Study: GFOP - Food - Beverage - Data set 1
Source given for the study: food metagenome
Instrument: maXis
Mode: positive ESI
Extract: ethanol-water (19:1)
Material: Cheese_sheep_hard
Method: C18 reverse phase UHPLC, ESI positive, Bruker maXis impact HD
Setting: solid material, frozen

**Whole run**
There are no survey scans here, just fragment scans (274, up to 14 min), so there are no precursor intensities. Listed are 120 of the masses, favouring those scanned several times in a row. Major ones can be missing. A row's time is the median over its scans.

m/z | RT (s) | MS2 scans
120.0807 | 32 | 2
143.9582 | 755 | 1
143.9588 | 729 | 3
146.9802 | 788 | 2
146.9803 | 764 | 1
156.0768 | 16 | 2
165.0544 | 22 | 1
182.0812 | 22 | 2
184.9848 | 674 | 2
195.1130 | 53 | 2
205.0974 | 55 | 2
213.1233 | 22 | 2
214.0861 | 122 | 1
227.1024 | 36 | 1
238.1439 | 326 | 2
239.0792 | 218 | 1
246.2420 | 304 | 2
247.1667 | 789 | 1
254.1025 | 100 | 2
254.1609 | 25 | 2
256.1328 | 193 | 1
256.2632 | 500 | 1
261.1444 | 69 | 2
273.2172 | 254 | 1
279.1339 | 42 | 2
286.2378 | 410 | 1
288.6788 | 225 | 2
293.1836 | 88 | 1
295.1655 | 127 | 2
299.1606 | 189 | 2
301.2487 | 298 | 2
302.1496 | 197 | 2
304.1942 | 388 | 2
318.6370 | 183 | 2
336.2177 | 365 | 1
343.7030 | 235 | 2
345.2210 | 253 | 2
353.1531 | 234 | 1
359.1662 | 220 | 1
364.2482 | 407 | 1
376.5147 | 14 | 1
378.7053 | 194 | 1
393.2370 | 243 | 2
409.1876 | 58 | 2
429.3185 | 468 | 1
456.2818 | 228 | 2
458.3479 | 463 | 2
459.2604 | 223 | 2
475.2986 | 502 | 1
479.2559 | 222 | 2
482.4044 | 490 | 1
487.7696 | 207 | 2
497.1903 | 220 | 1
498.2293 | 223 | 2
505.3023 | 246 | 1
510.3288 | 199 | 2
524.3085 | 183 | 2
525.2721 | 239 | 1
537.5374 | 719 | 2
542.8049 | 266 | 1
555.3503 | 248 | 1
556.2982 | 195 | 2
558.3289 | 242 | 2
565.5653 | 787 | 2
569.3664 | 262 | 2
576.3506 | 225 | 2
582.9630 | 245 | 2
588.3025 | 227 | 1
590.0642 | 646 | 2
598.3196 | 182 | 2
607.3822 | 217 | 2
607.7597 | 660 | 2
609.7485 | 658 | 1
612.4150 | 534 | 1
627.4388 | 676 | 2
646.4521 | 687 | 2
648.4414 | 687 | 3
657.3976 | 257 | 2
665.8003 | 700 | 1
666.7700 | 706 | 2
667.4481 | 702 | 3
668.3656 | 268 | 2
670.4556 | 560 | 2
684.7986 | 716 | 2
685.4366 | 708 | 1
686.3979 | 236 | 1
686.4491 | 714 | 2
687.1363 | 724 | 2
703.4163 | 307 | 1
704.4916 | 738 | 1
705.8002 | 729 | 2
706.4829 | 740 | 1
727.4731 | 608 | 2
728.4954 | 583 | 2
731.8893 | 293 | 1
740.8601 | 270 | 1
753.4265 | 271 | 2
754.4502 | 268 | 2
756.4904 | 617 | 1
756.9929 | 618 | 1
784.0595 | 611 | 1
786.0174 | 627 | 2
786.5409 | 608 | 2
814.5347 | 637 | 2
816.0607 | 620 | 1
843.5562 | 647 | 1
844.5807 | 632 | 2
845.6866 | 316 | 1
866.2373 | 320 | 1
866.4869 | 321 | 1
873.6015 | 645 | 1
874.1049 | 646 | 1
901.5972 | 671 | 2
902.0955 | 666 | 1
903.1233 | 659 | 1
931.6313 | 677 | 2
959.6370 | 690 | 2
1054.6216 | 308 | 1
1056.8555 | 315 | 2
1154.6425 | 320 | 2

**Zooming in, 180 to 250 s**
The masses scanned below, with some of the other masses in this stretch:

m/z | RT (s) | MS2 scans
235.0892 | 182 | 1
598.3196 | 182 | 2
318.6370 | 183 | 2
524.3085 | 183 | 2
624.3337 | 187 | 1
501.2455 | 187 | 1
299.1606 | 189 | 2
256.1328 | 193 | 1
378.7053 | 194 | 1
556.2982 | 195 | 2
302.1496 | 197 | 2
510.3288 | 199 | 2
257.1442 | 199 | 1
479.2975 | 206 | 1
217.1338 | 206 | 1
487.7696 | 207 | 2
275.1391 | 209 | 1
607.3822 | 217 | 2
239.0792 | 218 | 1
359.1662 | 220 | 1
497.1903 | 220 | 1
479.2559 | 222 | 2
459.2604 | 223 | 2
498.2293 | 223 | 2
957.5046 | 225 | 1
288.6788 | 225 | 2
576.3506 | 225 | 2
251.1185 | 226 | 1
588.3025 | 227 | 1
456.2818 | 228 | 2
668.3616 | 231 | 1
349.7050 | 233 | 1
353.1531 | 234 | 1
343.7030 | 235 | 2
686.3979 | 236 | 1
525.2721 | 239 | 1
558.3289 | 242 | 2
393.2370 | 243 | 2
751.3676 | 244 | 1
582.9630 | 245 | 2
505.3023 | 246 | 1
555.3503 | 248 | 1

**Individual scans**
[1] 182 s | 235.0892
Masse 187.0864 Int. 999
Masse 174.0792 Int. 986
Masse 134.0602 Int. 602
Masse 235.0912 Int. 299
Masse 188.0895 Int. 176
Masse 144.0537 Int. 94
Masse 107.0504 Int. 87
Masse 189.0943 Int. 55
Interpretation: Precursor loses CH4S to 187.0864. Formula candidates: C12H15N2OS+, score 0.64. If right, neutral C12H14N2OS, [M+H]+. Under C12H15N2OS+: peaks explained: 187.0864 C11H11N2O+, 134.0602 C8H8NO+. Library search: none.

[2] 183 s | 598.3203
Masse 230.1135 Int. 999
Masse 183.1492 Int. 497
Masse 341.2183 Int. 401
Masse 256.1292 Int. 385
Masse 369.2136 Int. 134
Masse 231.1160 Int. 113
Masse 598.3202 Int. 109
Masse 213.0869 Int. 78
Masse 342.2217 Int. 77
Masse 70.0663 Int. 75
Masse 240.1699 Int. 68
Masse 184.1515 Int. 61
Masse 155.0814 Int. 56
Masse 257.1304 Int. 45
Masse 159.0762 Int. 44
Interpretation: C26H44N7O9+; most likely C26H43N7O9 as [M+H]+. No structure assigned. Likely class: Polypeptides.
Fragment ions:
- 598.3202 C26H44N7O9+ precursor
- 256.1292 C11H18N3O4+
- 230.1135 C9H16N3O4+
- 213.0869 C9H13N2O4+
- 183.1492 C10H19N2O+
- 159.0762 C6H11N2O3+
- 155.0814 C7H11N2O2+
Candidates for C26H43N7O9 [M+H]+, with the chance of each:
- 15% CCC(C)C(NC(=O)C1CCCN1C(=O)CNC(=O)C(N)C(C)O)C(=O)N1CCCC1C(=O)NC(CC(N)=O)C(=O)O (in silico)
- 85% something else

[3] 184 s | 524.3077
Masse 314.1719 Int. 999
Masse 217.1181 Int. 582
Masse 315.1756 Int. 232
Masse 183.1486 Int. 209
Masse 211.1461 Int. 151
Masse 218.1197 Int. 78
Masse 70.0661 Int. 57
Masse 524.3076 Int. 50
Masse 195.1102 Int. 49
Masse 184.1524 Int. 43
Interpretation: C25H42N5O7+; most likely C25H41N5O7 as [M+H]+. No structure assigned. Likely class: Polypeptides.
Fragment ions:
- 524.3076 C25H42N5O7+ precursor
- 314.1719 C14H24N3O5+
- 217.1181 C9H17N2O4+
- 183.1486 C10H19N2O+
- 70.0661 C4H8N+
Candidates for C25H41N5O7 [M+H]+, with the chance of each:
- 16% CCC(C)C(NC(=O)C1CCCN1)C(=O)N1CCCC1C(=O)N1CCCC1C(=O)NC(C(=O)O)C(C)O (in silico)
- 8% CC(C)CC(NC(=O)C1CCCN1)C(=O)N1CCCC1C(=O)N1CCCC1C(=O)NC(C(=O)O)C(C)O (in silico)
- 76% something else

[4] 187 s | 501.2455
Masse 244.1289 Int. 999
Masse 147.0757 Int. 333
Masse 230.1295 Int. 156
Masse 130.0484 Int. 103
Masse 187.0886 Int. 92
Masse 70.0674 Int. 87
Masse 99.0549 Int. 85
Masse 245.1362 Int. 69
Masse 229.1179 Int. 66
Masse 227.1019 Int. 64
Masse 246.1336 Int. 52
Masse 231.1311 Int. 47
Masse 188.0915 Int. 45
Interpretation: Composition C24H33N6O6+; not identified further. Likely class: Polypeptides.
Fragment ions:
- 245.1362 C8H17N6O3+
- 244.1289 C10H18N3O4+
- 230.1295 C13H16N3O+
- 229.1179 C10H17N2O4+
- 227.1019 C10H15N2O4+
- 147.0757 C5H11N2O3+
- 99.0549 C4H7N2O+

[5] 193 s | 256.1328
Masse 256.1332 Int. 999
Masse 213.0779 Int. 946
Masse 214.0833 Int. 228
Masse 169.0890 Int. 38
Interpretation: C16H18NO2+; most likely C16H17NO2 as [M+H]+. No structure assigned.
Fragment ions:
- 256.1332 C16H18NO2+ precursor
- 213.0779 C13H11NO2+•

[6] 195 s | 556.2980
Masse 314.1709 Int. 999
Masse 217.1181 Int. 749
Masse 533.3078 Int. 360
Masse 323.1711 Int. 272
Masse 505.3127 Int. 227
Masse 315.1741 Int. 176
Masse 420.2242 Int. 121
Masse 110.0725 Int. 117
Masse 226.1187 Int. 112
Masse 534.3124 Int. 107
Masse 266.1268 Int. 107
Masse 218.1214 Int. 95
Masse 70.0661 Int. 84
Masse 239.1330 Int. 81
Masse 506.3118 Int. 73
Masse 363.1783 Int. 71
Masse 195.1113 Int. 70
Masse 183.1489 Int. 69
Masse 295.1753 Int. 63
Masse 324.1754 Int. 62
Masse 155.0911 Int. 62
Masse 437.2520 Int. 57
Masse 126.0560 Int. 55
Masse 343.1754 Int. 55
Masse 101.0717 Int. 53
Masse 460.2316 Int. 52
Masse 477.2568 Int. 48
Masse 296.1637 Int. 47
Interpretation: C25H42N5O9+; most likely C25H41N5O9 as [M+H]+. No structure assigned. Likely class: Polypeptides.
Fragment ions:
- 477.2568 C20H37N4O9+ loss of C5H5N
- 363.1783 C15H27N2O8+ loss of C10H15N3O
- 343.1754 C17H27O7+
- 314.1709 C14H24N3O5+
- 266.1268 C13H18N2O4+•
- 226.1187 C10H16N3O3+
- 217.1181 C9H17N2O4+
- 183.1489 C10H19N2O+
- 126.0560 C6H8NO2+
- 101.0717 C4H9N2O+
- 70.0661 C4H8N+

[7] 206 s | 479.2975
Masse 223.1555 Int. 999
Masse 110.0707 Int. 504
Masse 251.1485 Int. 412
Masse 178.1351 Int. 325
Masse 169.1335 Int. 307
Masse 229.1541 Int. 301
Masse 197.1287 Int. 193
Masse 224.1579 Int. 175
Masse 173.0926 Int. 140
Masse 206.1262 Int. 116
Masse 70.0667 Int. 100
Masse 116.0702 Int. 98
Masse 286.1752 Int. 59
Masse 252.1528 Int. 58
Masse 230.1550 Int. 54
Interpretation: C23H39N6O5+; most likely C23H38N6O5 as [M+H]+. No structure assigned.
Fragment ions:
- 229.1541 C11H21N2O3+
- 223.1555 C11H19N4O+
- 197.1287 C10H17N2O2+
- 178.1351 C12H18O+•
- 173.0926 C7H13N2O3+
- 169.1335 C9H17N2O+
- 116.0702 C5H10NO2+
- 110.0707 C5H8N3+

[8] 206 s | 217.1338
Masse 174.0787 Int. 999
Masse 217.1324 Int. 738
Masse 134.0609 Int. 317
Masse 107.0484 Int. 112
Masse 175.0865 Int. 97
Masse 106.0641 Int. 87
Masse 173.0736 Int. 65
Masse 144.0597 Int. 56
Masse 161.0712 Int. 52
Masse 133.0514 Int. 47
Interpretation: C13H17N2O+; most likely C13H16N2O as [M+H]+. No structure assigned. Likely class: Azoles.
Fragment ions:
- 217.1324 C13H17N2O+ precursor
- 175.0865 C10H11N2O+ loss of C3H6
- 174.0787 C10H10N2O+•
- 161.0712 C9H9N2O+ loss of C4H8
- 134.0609 C8H8NO+ loss of C5H9N
- 107.0484 C7H7O+ loss of C6H10N2

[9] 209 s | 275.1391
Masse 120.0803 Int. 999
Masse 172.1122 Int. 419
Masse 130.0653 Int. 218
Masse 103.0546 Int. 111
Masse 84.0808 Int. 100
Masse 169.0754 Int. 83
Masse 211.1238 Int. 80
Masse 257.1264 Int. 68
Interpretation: Best ion formula, uncertain: C15H19N2O3+. The call may need more than this one scan.
Fragment ions:
- 211.1238 C14H15N2+ loss of CH2O2 + H2O
- 172.1122 C12H14N+ loss of C3H5NO3
- 169.0754 C11H9N2+ loss of C4H10O3
- 130.0653 C9H8N+ loss of C6H11NO3
- 120.0803 C8H10N+ loss of C7H9NO3
- 103.0546 C8H7+ loss of C7H12N2O3
- 84.0808 C5H10N+ loss of C10H9NO3

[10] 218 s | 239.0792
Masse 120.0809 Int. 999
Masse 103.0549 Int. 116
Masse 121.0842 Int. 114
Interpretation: C12H12N2NaO2+; most likely C12H12N2O2 as [M+Na]+. No structure assigned. This ion alone may not settle the call.
Fragment ions:
- 120.0809 C8H10N+ loss of C4H2NNaO2
- 103.0549 C8H7+ loss of C4H5N2NaO2

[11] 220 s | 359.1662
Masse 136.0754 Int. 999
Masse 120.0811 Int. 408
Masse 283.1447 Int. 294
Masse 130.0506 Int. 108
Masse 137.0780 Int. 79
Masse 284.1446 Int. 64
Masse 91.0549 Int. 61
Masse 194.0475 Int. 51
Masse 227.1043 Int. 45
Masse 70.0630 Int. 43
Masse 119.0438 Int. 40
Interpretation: Fragments with one fitting formula: 130.0506 C5H8NO3+, 120.0811 C8H10N+, 91.0549 C7H7+. Formula: undetermined. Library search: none.

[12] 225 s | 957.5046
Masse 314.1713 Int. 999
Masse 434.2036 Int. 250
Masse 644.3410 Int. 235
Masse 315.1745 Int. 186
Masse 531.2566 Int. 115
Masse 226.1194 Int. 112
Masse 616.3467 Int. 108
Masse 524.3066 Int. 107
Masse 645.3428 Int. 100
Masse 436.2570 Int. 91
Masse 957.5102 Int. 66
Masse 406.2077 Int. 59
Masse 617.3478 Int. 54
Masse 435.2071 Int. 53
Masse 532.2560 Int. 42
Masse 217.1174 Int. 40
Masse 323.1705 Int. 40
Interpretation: C45H69N10O13+; most likely C45H68N10O13 as [M+H]+. No structure assigned.
Fragment ions:
- 957.5102 C45H69N10O13+ precursor
- 226.1194 C10H16N3O3+

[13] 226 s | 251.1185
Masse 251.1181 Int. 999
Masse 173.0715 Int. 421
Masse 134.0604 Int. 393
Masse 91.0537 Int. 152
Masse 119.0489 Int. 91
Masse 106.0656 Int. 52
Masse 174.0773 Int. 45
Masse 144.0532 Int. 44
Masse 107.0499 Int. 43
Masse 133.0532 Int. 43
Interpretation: [M+H]+ of C16H14N2O, probably Arborine, Cn1c(Cc2ccccc2)nc(=O)c2ccccc21. Likely class: Diazanaphthalenes.
Fragment ions:
- 251.1181 C16H15N2O+ precursor
- 173.0715 C10H9N2O+ loss of C6H6
- 134.0604 C8H8NO+ loss of C8H7N
- 133.0532 C8H7NO+•
- 119.0489 C8H7O+ loss of C8H8N2
- 107.0499 C7H7O+ loss of C9H8N2
- 106.0656 C7H8N+ loss of C9H7NO
- 91.0537 C7H7+ benzyl/tropylium
Candidates for C16H14N2O [M+H]+, with the chance of each:
- 78% Arborine, Cn1c(Cc2ccccc2)nc(=O)c2ccccc21
- 6% 2-benzyl-6-methyl-3H-quinazolin-4-one, Cc1ccc2nc(Cc3ccccc3)[nH]c(=O)c2c1
- 6% 2-benzyl-8-methyl-3H-quinazolin-4-one, Cc1cccc2c(=O)[nH]c(Cc3ccccc3)nc12
- 10% something else

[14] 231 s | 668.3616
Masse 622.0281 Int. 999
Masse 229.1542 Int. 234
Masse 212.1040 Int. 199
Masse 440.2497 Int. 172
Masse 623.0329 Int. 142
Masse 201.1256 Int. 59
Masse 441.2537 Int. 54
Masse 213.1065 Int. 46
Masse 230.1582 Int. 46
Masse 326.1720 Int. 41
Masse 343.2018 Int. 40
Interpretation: C30H50N7O10+; most likely C30H49N7O10 as [M+H]+. No structure assigned. Some main peaks are unassigned, so the spectrum may be mixed.

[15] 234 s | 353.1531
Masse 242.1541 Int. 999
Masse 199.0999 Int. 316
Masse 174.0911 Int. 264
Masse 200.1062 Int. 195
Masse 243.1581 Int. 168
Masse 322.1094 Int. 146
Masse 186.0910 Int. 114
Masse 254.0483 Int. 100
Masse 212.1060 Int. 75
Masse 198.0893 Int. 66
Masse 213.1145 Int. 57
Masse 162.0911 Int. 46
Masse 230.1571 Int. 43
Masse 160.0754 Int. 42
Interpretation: Formula candidates: C20H22ClN4+, score 0.43; C17H25N2O4S+, score 0.31. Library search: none.

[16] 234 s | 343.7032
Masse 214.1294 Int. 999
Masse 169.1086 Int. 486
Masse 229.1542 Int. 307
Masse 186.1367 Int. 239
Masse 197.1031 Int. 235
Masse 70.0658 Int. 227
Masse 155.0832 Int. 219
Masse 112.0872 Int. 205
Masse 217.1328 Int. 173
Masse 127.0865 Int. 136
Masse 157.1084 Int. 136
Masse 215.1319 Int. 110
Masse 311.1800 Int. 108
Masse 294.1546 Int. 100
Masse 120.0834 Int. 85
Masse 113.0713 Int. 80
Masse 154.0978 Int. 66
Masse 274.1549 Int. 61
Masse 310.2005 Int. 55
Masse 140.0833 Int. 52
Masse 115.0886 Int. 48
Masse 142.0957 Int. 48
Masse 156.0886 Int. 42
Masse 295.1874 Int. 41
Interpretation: Fragments with one fitting formula: 113.0713 C5H9N2O+, 70.0658 C4H8N+. Formula: undetermined. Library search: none.

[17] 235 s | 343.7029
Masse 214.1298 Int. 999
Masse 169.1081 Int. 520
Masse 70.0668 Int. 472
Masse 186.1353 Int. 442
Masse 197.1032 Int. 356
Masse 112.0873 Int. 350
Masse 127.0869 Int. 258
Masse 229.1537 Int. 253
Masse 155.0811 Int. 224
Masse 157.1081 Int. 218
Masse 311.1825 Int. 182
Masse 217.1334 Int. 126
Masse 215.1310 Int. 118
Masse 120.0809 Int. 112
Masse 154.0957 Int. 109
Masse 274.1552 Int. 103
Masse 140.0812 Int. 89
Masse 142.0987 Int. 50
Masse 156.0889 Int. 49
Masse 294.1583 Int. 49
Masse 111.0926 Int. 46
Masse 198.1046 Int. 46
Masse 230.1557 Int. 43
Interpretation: Fragments with one fitting formula: 140.0812 C6H10N3O+, 127.0869 C6H11N2O+, 120.0809 C8H10N+. Formula: undetermined. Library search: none.

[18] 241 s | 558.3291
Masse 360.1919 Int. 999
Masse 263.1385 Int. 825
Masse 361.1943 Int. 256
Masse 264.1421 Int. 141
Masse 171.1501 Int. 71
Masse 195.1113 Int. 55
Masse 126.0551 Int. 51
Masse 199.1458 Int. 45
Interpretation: [M+H]+ of C29H43N5O6; probably CC(C)C(N)C(=O)NC(C(=O)N1CCCC1C(=O)N1CCCC1C(=O)NC(Cc1ccccc1)C(=O)O)C(C)C or a near isomer. Likely class: Polypeptides.
Fragment ions:
- 360.1919 C19H26N3O4+ loss of C10H18N2O2
- 263.1385 C14H19N2O3+
- 171.1501 C9H19N2O+
- 126.0551 C6H8NO2+

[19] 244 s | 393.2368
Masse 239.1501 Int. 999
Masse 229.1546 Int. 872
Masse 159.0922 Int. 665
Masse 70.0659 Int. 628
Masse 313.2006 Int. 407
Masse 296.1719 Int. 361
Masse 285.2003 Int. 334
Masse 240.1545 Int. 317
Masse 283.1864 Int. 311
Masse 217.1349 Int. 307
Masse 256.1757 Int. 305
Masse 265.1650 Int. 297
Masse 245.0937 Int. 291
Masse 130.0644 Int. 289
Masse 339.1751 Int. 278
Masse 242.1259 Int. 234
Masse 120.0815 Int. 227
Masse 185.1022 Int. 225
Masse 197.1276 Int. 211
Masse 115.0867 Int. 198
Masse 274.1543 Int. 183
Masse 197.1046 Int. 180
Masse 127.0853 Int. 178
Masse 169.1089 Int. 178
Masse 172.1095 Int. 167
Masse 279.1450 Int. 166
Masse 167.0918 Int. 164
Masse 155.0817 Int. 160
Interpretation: Fragments with one fitting formula: 159.0922 C10H11N2+, 155.0817 C7H11N2O2+, 130.0644 C9H8N+, 120.0815 C8H10N+, 115.0867 C5H11N2O+, 70.0659 C4H8N+. Formula: undetermined. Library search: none.

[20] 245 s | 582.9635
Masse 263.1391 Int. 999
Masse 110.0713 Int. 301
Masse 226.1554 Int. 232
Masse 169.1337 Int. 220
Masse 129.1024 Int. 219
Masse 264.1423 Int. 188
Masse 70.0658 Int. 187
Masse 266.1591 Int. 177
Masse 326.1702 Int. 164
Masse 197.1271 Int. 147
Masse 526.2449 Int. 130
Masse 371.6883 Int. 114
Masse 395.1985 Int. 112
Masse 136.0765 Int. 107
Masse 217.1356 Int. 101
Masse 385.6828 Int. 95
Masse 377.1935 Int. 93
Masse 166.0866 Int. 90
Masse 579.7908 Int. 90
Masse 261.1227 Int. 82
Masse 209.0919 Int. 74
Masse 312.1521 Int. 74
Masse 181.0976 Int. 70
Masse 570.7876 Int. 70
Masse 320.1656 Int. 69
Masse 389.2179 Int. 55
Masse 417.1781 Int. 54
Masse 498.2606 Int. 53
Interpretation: Fragments with one fitting formula: 136.0765 C8H10NO+, 129.1024 C6H13N2O+, 110.0713 C5H8N3+, 70.0658 C4H8N+. Formula: undetermined. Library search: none.

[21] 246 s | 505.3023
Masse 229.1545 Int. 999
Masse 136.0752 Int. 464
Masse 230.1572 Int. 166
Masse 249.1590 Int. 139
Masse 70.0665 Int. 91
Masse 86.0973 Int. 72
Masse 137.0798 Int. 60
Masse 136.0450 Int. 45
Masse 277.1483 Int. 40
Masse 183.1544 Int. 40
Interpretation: Tentatively CCC(C)C(NC(=O)C1CCCN1C(=O)C(NC(=O)C(N)Cc1ccc(O)cc1)C(C)CC)C(=O)O or a related isomer (C26H40N4O6, [M+H]+).
Fragment ions:
- 249.1590 C14H21N2O2+
- 229.1545 C11H21N2O3+
- 136.0752 C8H10NO+
- 86.0973 C5H12N+

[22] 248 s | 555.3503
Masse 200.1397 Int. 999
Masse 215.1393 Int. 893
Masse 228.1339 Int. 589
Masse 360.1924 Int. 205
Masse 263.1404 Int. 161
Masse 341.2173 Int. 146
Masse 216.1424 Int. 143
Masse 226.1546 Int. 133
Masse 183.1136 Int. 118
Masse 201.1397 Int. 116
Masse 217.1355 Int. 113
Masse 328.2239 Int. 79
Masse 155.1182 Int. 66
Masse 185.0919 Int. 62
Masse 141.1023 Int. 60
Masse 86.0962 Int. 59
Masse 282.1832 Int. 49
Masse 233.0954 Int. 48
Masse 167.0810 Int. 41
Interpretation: Fragments with one fitting formula: 155.1182 C8H15N2O+, 86.0962 C5H12N+. Formula: undetermined. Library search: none.

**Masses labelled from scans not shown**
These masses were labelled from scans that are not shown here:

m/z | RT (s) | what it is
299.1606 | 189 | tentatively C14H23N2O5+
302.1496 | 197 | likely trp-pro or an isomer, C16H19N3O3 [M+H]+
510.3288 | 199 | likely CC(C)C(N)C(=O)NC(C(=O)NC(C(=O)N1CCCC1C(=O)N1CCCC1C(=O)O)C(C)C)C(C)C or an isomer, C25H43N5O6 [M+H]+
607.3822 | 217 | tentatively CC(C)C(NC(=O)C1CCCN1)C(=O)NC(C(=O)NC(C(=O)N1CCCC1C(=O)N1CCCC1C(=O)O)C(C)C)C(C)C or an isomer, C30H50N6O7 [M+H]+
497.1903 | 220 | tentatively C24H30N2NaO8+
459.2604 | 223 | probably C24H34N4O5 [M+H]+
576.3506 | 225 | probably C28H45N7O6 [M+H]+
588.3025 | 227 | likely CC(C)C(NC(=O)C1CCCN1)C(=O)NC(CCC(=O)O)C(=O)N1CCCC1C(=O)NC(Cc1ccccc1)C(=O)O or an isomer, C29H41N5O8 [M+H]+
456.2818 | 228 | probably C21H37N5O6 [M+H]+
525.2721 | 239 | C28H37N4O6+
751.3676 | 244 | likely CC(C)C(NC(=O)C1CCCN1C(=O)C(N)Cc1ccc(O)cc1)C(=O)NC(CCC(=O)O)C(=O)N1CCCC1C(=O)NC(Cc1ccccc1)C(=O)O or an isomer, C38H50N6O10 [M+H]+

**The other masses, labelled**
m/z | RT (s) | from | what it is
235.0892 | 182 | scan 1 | unknown
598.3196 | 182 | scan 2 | probably C26H43N7O9 [M+H]+
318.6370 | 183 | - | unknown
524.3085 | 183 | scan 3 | probably C25H41N5O7 [M+H]+
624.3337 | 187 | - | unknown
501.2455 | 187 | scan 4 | C24H33N6O6+
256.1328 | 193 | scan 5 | probably C16H17NO2 [M+H]+
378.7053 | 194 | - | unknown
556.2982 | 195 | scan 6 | probably C25H41N5O9 [M+H]+
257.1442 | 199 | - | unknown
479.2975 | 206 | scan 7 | probably C23H38N6O5 [M+H]+
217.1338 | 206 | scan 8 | probably C13H16N2O [M+H]+
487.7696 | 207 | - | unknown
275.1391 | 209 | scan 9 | tentatively C15H19N2O3+
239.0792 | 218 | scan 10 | probably C12H12N2O2 [M+Na]+
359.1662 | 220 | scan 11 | unknown
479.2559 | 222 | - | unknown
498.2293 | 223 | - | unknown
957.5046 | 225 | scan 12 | probably C45H68N10O13 [M+H]+
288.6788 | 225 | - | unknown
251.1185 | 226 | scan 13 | likely Arborine, C16H14N2O [M+H]+
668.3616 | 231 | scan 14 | probably C30H49N7O10 [M+H]+ (the spectrum may be mixed)
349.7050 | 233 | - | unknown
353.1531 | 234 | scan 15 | unknown
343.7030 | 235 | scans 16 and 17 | unknown
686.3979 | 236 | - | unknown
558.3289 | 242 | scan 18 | likely CC(C)C(N)C(=O)NC(C(=O)N1CCCC1C(=O)N1CCCC1C(=O)NC(Cc1ccccc1)C(=O)O)C(C)C or an isomer, C29H43N5O6 [M+H]+
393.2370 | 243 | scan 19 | unknown
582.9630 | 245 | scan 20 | unknown
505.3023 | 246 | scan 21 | tentatively CCC(C)C(NC(=O)C1CCCN1C(=O)C(NC(=O)C(N)Cc1ccc(O)cc1)C(C)CC)C(=O)O or an isomer, C26H40N4O6 [M+H]+
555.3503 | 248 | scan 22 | unknown